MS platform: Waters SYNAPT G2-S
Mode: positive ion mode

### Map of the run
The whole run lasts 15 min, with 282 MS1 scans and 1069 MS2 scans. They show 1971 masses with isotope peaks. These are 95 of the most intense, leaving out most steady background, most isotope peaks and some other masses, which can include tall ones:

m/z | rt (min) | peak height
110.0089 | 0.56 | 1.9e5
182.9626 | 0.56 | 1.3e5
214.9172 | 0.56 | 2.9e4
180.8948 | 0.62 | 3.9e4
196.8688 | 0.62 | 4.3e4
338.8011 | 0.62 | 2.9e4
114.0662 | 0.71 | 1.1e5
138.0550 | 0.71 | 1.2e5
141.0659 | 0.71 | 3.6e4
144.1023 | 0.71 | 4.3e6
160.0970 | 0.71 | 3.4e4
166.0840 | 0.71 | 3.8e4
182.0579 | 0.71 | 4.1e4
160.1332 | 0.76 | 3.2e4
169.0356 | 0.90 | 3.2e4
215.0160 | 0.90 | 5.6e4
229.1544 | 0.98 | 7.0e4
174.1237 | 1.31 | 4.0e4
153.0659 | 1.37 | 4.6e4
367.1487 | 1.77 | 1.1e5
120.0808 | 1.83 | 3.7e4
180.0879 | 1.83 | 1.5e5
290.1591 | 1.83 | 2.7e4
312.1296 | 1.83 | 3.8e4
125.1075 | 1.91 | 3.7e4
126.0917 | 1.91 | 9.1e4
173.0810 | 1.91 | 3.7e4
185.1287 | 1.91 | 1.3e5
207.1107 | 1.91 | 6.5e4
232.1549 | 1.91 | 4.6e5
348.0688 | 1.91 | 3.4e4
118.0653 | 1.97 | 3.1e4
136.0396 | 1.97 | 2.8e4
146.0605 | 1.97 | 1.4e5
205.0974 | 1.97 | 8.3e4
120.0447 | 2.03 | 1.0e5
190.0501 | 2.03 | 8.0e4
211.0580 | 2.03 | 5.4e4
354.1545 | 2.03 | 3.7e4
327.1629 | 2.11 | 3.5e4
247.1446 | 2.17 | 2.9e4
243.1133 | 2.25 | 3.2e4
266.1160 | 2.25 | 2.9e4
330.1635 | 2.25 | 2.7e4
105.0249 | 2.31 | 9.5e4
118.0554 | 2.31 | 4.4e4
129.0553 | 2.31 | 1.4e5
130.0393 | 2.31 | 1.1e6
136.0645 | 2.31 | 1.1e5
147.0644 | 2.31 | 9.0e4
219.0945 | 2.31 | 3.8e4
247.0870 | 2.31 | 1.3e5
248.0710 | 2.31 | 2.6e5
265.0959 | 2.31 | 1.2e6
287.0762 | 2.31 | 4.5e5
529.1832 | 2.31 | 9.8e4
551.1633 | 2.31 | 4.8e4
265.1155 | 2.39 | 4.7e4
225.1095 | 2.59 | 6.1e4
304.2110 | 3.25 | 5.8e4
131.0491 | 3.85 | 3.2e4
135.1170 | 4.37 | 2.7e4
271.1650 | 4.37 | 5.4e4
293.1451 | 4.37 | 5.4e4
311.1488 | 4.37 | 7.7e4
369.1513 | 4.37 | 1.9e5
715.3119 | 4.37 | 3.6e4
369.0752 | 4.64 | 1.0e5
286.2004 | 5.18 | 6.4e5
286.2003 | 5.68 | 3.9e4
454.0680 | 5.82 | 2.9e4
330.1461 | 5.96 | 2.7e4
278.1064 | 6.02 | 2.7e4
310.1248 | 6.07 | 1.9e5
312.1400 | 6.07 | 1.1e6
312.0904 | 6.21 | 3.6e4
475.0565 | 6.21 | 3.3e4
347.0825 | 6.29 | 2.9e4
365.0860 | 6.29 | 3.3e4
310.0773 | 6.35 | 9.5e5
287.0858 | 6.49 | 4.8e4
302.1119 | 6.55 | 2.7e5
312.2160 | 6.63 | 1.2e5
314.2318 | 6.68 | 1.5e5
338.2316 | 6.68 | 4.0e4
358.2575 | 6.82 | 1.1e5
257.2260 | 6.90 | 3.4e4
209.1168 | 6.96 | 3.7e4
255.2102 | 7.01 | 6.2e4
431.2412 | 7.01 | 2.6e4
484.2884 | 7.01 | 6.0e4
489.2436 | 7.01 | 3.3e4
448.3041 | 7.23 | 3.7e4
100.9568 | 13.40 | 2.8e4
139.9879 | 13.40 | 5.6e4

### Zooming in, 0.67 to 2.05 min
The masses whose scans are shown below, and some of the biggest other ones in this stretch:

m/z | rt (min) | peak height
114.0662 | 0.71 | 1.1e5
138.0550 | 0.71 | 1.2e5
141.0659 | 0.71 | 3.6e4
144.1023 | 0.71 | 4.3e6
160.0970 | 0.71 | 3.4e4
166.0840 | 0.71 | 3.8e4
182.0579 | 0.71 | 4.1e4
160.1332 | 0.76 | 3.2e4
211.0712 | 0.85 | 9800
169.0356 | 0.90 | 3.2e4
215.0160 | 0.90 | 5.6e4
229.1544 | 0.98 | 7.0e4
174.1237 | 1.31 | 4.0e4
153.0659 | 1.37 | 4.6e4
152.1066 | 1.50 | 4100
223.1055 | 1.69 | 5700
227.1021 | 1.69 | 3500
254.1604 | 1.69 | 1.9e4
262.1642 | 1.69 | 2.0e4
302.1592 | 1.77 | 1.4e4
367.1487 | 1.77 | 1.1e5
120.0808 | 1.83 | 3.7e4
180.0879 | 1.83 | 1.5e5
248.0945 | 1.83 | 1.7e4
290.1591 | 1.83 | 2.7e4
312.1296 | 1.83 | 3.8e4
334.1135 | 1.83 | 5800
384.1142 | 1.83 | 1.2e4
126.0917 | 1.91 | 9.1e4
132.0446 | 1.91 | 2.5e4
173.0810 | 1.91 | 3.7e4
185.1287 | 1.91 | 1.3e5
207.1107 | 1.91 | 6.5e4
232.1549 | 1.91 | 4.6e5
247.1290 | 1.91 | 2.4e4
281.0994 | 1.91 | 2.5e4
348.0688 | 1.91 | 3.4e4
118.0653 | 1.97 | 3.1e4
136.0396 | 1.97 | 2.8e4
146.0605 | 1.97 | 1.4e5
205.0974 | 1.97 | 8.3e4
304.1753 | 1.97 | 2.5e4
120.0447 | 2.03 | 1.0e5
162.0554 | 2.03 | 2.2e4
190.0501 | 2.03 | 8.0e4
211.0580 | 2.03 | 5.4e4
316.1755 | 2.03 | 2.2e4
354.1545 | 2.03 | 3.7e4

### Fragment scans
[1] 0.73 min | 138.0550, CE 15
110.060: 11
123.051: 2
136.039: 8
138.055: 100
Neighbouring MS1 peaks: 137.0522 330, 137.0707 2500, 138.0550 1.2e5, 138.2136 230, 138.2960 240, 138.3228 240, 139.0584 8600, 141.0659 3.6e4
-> Ion formula C7H8NO2+; adduct and structure open. Confidence 0.91.
Peak assignments:
- 138.055 = C7H8NO2+ precursor
- 110.060 = C6H8NO+ (loss of CO)

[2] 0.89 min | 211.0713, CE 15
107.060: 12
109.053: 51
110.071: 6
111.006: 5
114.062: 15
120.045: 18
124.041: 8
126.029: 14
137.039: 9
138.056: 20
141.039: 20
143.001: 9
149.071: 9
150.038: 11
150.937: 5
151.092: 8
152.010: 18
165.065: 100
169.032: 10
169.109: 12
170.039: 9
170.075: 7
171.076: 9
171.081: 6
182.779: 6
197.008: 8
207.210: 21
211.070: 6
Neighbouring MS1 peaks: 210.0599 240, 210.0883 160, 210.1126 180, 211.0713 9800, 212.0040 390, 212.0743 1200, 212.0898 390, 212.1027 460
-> Ion formula C9H11N2O4+; adduct and structure open. Confidence 0.90. Class: Carboxylic acids and derivatives.
Peak assignments:
- 211.070 = C9H11N2O4+ precursor
- 165.065 = C8H9N2O2+ (loss of CH2O2)
- 149.071 = C8H9N2O+ (loss of CH2O3)
- 138.056 = C7H8NO2+ (loss of C2H3NO2)
- 120.045 = C7H6NO+ (loss of C2H5NO3)
- 107.060 = C6H7N2+ (loss of C3H4O4)

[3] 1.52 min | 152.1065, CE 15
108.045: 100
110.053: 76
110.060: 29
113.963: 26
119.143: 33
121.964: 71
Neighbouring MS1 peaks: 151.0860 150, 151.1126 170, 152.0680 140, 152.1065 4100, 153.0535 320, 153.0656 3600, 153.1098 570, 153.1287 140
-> Ion formula probably C9H14NO+. Much of the strong signal is not assigned to this ion.

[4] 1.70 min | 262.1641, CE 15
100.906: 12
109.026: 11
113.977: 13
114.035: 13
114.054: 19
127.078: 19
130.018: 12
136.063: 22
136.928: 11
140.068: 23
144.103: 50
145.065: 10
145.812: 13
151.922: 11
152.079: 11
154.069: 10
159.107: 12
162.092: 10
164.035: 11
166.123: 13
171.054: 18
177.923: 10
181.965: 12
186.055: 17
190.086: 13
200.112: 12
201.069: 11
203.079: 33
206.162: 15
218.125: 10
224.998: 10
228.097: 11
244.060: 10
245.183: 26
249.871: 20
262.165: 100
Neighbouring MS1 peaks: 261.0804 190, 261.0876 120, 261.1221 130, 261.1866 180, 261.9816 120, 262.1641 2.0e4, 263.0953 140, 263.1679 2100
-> Small ions: 144.103 C7H14NO2+.

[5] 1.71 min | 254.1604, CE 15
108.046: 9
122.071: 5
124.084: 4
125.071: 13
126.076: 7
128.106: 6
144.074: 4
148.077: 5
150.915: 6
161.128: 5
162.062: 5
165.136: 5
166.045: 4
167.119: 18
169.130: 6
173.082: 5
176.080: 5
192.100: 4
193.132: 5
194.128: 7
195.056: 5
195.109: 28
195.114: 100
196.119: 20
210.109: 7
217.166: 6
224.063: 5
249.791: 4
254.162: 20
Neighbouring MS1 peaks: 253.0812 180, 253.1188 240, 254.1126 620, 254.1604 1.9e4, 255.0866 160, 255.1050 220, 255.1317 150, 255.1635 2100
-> Tentatively Verpacamide A, NC(N)=NCCCC1NC(=O)C2CCCN2C1=O or a related isomer (C11H19N5O2, [M+H]+). Confidence 0.65. Class: Carboxylic acids and derivatives. This scan alone may not settle the call.
Peak assignments:
- 254.162 = C11H20N5O2+ precursor
- 195.114 = C10H15N2O2+ (loss of CH5N3)
- 194.128 = C10H16N3O+ (loss of CH4N2O)
- 173.082 = C9H9N4+
- 167.119 = C9H15N2O+ (loss of C2H5N3O)
- 161.128 = C7H17N2O2+ (loss of C4H3N3)
- 125.071 = C6H9N2O+ (loss of C5H11N3O)
- 122.071 = C6H8N3+ (loss of C5H12N2O2)
- 108.046 = C6H6NO+ (loss of C5H14N4O)

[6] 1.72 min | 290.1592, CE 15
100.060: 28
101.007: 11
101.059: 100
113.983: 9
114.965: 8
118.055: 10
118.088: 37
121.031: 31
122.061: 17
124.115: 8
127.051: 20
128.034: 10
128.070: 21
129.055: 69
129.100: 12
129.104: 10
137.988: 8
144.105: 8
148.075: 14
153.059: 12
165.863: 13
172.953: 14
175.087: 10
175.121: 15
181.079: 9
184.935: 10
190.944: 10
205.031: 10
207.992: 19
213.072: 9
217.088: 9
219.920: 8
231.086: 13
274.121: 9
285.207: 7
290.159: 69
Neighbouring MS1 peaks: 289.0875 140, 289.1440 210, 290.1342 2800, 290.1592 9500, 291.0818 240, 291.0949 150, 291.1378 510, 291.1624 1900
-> Ion formula probably C13H24NO6+. This scan alone may not settle the call. Confidence 0.80.
Peak assignments:
- 290.159 = C13H24NO6+ precursor
- 231.086 = C10H15O6+ (loss of C3H9N)
- 148.075 = C9H10NO+
- 129.055 = C6H9O3+ (loss of C7H15NO3)
- 128.070 = C6H10NO2+ (loss of C7H14O4)
- 128.034 = C5H6NO3+ (loss of C8H18O3)
- 122.061 = C7H8NO+
- 113.983 = C3NO4+
- 101.059 = C5H9O2+ (loss of C8H15NO4)

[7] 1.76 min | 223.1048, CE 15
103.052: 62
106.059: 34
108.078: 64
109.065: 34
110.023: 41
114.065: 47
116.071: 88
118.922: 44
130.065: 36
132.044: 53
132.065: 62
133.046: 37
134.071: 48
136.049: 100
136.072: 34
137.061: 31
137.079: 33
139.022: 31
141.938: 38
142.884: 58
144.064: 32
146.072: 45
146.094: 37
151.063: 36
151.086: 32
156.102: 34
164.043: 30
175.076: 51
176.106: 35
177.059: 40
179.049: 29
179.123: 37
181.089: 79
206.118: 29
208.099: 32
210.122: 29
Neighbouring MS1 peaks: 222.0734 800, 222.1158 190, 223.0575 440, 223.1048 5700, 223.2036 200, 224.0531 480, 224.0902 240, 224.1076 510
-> Small ions: 132.065 C5H10NO3+, 116.071 C5H10NO2+.

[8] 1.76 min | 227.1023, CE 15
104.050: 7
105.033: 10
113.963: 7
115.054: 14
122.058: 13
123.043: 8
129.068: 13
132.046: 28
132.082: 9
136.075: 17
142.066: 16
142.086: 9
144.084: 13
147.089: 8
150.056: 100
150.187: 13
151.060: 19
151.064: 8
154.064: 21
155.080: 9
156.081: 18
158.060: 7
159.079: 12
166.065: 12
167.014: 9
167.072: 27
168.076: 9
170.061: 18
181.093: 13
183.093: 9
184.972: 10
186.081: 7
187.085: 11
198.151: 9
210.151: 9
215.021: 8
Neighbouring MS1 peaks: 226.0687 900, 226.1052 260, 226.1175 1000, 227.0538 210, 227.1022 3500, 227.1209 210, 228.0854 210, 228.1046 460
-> Ion formula probably C10H15N2O4+. Confidence 0.61.
Peak assignments:
- 167.072 = C9H11O3+ (loss of CH4N2O)
- 150.056 = C8H8NO2+ (loss of C2H7NO2)
- 142.086 = C7H12NO2+ (loss of C3H3NO2)
- 136.075 = C8H10NO+ (loss of C2H5NO3)
- 132.082 = C9H10N+ (loss of CH5NO4)
- 132.046 = C8H6NO+
- 123.043 = C7H7O2+ (loss of C3H8N2O2)
- 115.054 = C9H7+
- 105.033 = C7H5O+ (loss of C3H10N2O3)
- 104.050 = C7H6N+ (loss of C3H9NO4)

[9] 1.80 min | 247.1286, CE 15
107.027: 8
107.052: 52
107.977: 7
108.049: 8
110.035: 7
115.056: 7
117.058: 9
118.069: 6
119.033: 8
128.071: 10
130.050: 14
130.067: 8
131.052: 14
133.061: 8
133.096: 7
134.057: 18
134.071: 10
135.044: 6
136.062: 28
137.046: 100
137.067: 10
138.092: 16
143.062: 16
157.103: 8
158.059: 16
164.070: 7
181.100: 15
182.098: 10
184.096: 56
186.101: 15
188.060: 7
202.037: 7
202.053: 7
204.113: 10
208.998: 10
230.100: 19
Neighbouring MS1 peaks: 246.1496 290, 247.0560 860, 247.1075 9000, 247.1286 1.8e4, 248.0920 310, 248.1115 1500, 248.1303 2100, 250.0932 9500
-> Ion formula probably C10H19N2O5+. This scan alone may not settle the call. Confidence 0.69.
Peak assignments:
- 184.096 = C9H14NO3+ (loss of CH5NO2)
- 164.070 = C9H10NO2+
- 143.062 = C9H7N2+
- 138.092 = C8H12NO+ (loss of C2H7NO4)
- 135.044 = C8H7O2+
- 133.096 = C5H13N2O2+ (loss of C5H6O3)
- 133.061 = C4H9N2O3+ (loss of C6H10O2)
- 130.050 = C5H8NO3+ (loss of C5H11NO2)
- 128.071 = C6H10NO2+ (loss of C4H9NO3)
- 119.033 = C4H7O4+ (loss of C6H12N2O)

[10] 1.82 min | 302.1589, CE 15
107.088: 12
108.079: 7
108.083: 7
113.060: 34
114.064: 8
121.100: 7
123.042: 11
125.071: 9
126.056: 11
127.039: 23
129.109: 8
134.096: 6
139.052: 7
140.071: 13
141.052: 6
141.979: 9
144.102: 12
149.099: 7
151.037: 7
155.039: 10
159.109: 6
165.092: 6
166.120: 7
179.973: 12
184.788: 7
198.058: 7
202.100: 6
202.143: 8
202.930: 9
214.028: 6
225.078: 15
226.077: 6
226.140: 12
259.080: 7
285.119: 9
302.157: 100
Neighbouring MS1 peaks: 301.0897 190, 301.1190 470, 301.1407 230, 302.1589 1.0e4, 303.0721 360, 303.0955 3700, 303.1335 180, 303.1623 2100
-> Ion formula probably C14H24NO6+. This scan alone may not settle the call.

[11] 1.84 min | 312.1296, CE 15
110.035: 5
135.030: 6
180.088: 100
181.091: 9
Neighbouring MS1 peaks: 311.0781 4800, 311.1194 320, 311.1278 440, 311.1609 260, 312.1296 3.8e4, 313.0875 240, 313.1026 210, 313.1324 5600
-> Neutral formula C12H17N5O5 ([M+H]+); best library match N2,N2-Dimethylguanosine, SMILES CN(C)c1nc(=O)c2ncn(C3OC(CO)C(O)C3O)c2[nH]1. Compound class: Nucleosides, nucleotides, and analogues > Purine nucleosides.
Peak assignments:
- 180.088 = C7H10N5O+ from *n1cnc2c(=O)nc(N(C)C)[nH]c21
- 110.035 = C4H4N3O+

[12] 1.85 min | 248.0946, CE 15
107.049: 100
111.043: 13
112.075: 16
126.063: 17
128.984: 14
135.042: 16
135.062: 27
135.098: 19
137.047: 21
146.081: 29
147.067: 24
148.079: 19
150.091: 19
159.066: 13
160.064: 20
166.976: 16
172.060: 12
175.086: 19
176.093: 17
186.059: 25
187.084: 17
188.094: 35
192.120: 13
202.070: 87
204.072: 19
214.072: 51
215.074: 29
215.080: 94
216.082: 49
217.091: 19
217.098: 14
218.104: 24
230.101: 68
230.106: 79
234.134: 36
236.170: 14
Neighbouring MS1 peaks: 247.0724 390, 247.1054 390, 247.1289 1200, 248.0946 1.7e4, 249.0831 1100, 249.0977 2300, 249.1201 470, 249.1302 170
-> Ion formula probably C10H18NO4S+. The call may need more than this one scan. Much of the strong signal is not assigned to this ion.

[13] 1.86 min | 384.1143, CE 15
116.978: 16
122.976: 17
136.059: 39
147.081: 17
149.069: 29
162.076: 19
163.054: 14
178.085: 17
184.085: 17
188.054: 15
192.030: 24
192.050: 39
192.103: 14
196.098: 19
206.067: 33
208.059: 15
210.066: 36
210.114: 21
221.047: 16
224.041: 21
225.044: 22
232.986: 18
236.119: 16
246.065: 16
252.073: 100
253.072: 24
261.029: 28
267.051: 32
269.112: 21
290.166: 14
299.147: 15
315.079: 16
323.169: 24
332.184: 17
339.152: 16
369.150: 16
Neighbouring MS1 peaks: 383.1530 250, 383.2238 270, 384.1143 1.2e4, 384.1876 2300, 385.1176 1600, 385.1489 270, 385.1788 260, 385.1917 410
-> Likely S-N6-succinyladenosine, O=C(O)CC(Nc1ncnc2c1ncn2C1OC(CO)C(O)C1O)C(=O)O or a close isomer (C14H17N5O8, [M+H]+). Confidence 0.74.
Candidates for C14H17N5O8 [M+H]+, with the chance of each:
- S-N6-succinyladenosine, O=C(O)CC(Nc1ncnc2c1ncn2C1OC(CO)C(O)C1O)C(=O)O, p=0.43
- something else, p=0.57
Peak assignments:
- 252.073 = C9H10N5O4+ (loss of C5H8O4)
- 210.114 = C11H16NO3+ (loss of C3H2N4O5)
- 210.066 = C12H8N3O+
- 196.098 = C10H14NO3+ (loss of C4H4N4O5)
- 192.103 = C11H14NO2+ (loss of C3H4N4O6)
- 162.076 = C6H12NO4+
- 147.081 = C10H11O+

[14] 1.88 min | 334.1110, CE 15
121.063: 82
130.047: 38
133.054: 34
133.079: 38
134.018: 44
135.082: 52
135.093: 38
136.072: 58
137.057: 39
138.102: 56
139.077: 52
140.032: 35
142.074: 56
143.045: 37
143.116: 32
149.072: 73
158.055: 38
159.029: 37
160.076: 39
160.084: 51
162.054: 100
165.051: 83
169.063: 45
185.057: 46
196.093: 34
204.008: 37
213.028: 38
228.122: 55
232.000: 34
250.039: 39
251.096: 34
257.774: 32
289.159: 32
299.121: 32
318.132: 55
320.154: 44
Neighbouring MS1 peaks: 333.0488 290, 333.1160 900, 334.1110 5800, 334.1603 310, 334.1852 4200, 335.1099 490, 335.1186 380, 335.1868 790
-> Comes out with scan 11, and the two masses fit one molecule, C12H17N5O5, as [M+H]+ there and [M+Na]+ here. The ion is then C12H17N5NaO5+.
Peak assignments:
- 228.122 = C10H15N5Na+ (loss of C2H2O5)
- 196.093 = C5H14N3O5+ (loss of C7H3N2Na)
- 165.051 = C4H9N2O5+ (loss of C8H8N3Na)
- 160.076 = C10H10NO+ (loss of C2H7N4NaO4)
- 158.055 = C3H9N3NaO3+ (loss of C9H8N2O2)
- 149.072 = C8H9N2O+ (loss of C4H8N3NaO4)
- 143.045 = C5H7N2O3+ (loss of C7H10N3NaO2)
- 140.032 = C4H7NNaO3+ (loss of C8H10N4O2)
- 139.077 = C8H11O2+ (loss of C4H6N5NaO3)
- 135.093 = C8H11N2+ (loss of C4H6N3NaO5)
- 135.082 = C9H11O+ (loss of C3H6N5NaO4)
- 130.047 = C3H9NNaO3+
- 121.063 = C6H10NaO+

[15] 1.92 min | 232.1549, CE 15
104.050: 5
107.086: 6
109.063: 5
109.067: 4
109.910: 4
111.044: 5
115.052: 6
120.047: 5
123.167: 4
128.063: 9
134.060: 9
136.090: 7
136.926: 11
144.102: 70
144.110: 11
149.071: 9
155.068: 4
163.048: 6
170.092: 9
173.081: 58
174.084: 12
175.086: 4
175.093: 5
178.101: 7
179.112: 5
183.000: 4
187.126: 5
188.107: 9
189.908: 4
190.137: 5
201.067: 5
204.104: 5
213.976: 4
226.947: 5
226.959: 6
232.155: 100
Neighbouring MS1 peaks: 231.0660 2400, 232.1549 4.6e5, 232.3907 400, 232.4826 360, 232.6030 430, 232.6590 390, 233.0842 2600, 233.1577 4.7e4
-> Ion formula probably C11H22NO4+. Confidence 0.69.
Peak assignments:
- 232.155 = C11H22NO4+ precursor
- 173.081 = C8H13O4+ (loss of C3H9N)
- 144.102 = C7H14NO2+ (loss of C4H8O2)
- 134.060 = C8H8NO+
- 111.044 = C6H7O2+
- 107.086 = C8H11+
- 104.050 = C7H6N+

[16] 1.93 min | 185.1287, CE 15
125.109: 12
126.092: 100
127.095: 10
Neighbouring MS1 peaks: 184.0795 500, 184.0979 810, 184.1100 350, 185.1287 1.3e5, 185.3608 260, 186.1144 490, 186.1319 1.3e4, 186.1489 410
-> Likely N-[3-(2-oxopyrrolidin-1-yl)propyl]acetamide, CC(=O)NCCCN1CCCC1=O (C9H16N2O2, [M+H]+). Confidence 0.75. Class: Pyrrolidines.
Candidates for C9H16N2O2 [M+H]+, with the chance of each:
- N-[3-(2-oxopyrrolidin-1-yl)propyl]acetamide, CC(=O)NCCCN1CCCC1=O, p=0.75
- something else, p=0.25
Peak assignments:
- 126.092 = C7H12NO+ from *CCCN1CCCC1=O
- 125.109 = C7H13N2+ (loss of C2H4O2)

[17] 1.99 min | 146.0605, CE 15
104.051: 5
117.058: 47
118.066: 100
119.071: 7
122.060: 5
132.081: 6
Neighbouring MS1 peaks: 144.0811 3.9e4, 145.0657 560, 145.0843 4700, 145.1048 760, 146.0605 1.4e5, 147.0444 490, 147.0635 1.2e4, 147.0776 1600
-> Ion formula C9H8NO+; adduct and structure open. May be an in-source fragment. Confidence 1.00.
Peak assignments:
- 118.066 = C8H8N+ (loss of CO)

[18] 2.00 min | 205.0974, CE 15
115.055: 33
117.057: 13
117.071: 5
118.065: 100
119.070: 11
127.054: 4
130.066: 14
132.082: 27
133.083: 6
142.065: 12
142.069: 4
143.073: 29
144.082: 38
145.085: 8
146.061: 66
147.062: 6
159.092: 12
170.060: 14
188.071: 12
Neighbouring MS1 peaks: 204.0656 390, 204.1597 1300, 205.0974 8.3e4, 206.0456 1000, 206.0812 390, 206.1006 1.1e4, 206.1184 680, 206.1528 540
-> C11H12N2O2, seen as [M+H]+. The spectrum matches Tryptophan, NC(Cc1c[nH]c2ccccc12)C(=O)O (MSI level 2). Class: Indoles and derivatives.
Peak assignments:
- 188.071 = C11H10NO2+ (loss of NH3)
- 170.060 = C11H8NO+ (loss of H2O + NH3)
- 159.092 = C10H11N2+ tryptophan immonium
- 146.061 = C9H8NO+ (loss of C2H5NO)
- 144.082 = C10H10N+ (loss of CH3NO2)
- 142.065 = C10H8N+ (loss of CH5NO2)
- 132.082 = C9H10N+ from *Cc1c[nH]c2ccccc12
- 130.066 = C9H8N+ indolylmethyl (quinolinium)
- 127.054 = C10H7+ (loss of CH6N2O2)
- 118.065 = C8H8N+ from *c1c[nH]c2ccccc12
- 117.071 = C9H9+ (loss of C2H4N2O2)
- 115.055 = C9H7+ (loss of C2H6N2O2)

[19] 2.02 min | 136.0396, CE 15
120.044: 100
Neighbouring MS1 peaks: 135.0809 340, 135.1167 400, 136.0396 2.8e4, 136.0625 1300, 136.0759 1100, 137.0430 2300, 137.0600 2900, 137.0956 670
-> Ion formula probably C7H6NO2+.

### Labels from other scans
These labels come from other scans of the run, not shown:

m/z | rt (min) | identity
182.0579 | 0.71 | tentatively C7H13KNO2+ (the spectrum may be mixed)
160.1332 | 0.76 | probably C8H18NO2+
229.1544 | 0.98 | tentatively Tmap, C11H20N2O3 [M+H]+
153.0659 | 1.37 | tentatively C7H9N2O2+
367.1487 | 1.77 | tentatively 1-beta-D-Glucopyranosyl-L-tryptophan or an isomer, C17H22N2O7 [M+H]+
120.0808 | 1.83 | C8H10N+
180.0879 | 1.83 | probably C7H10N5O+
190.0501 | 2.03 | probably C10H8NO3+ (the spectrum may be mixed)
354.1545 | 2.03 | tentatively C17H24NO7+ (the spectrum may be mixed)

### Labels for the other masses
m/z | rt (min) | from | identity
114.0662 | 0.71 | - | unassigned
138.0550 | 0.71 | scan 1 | C7H8NO2+
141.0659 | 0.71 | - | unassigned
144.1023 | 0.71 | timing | probably [M+H]+ of the molecule that gives 182.0579 (tentatively C7H13NO2)
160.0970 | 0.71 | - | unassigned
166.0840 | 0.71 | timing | probably [M+Na]+ of the molecule that gives 182.0579 (tentatively C7H13NO2)
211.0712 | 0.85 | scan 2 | C9H11N2O4+
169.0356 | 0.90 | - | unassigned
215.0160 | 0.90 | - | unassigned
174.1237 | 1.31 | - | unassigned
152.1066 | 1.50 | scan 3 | tentatively C9H14NO+ (the spectrum may be mixed)
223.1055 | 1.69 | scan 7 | unassigned
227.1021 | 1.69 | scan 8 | tentatively C10H15N2O4+
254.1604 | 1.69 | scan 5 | tentatively Verpacamide A or an isomer, C11H19N5O2 [M+H]+
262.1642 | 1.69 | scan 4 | unassigned
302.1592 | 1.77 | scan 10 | tentatively C14H24NO6+
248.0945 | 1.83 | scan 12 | tentatively C10H18NO4S+ (the spectrum may be mixed)
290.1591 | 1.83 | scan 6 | tentatively C13H24NO6+
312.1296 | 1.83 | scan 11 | putatively N2,N2-Dimethylguanosine, C12H17N5O5 [M+H]+
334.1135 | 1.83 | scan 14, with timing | probably [M+Na]+ of the molecule that gives 312.1296 (putatively N2,N2-Dimethylguanosine)
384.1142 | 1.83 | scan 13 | likely S-N6-succinyladenosine or an isomer, C14H17N5O8 [M+H]+
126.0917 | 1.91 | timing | probably an in-source fragment of the molecule that gives 185.1287 (likely N-[3-(2-oxopyrrolidin-1-yl)propyl]acetamide)
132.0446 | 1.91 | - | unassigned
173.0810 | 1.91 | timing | probably an in-source fragment of the molecule that gives 232.1549 (tentatively C11H22NO4+)
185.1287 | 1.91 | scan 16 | likely N-[3-(2-oxopyrrolidin-1-yl)propyl]acetamide, C9H16N2O2 [M+H]+
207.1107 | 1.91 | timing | probably [M+Na]+ of the molecule that gives 185.1287 (likely N-[3-(2-oxopyrrolidin-1-yl)propyl]acetamide)
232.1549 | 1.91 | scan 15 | tentatively C11H22NO4+
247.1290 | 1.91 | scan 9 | tentatively C10H19N2O5+
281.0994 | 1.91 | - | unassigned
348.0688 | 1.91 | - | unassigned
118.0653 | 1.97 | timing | probably an in-source fragment of the molecule that gives 205.0974 (putatively Tryptophan)
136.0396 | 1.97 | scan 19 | tentatively C7H6NO2+
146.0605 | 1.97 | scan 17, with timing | C9H8NO+, probably an in-source fragment of the molecule that gives 205.0974 (putatively Tryptophan)
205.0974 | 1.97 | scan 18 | putatively Tryptophan, C11H12N2O2 [M+H]+
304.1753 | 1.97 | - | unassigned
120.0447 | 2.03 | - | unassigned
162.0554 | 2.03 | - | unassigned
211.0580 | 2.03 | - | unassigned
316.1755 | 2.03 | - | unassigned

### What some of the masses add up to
- At 0.71 min, 3 masses probably come from one molecule, C7H13NO2: 182.0579 [M+K]+, 144.1023 [M+H]+ and 166.0840 [M+Na]+.
- At 1.83 min, 2 masses probably come from one molecule, putatively N2,N2-Dimethylguanosine (C12H17N5O5): 312.1296 [M+H]+ and 334.1135 [M+Na]+.
- At 1.91 min, 3 masses probably come from one molecule, likely N-[3-(2-oxopyrrolidin-1-yl)propyl]acetamide (C9H16N2O2): 185.1287 [M+H]+, 207.1107 [M+Na]+ and 126.0917 fragment.
- At 1.97 min, 3 masses probably come from one molecule, putatively Tryptophan (C11H12N2O2): 205.0974 [M+H]+, 118.0653 fragment and 146.0605 fragment.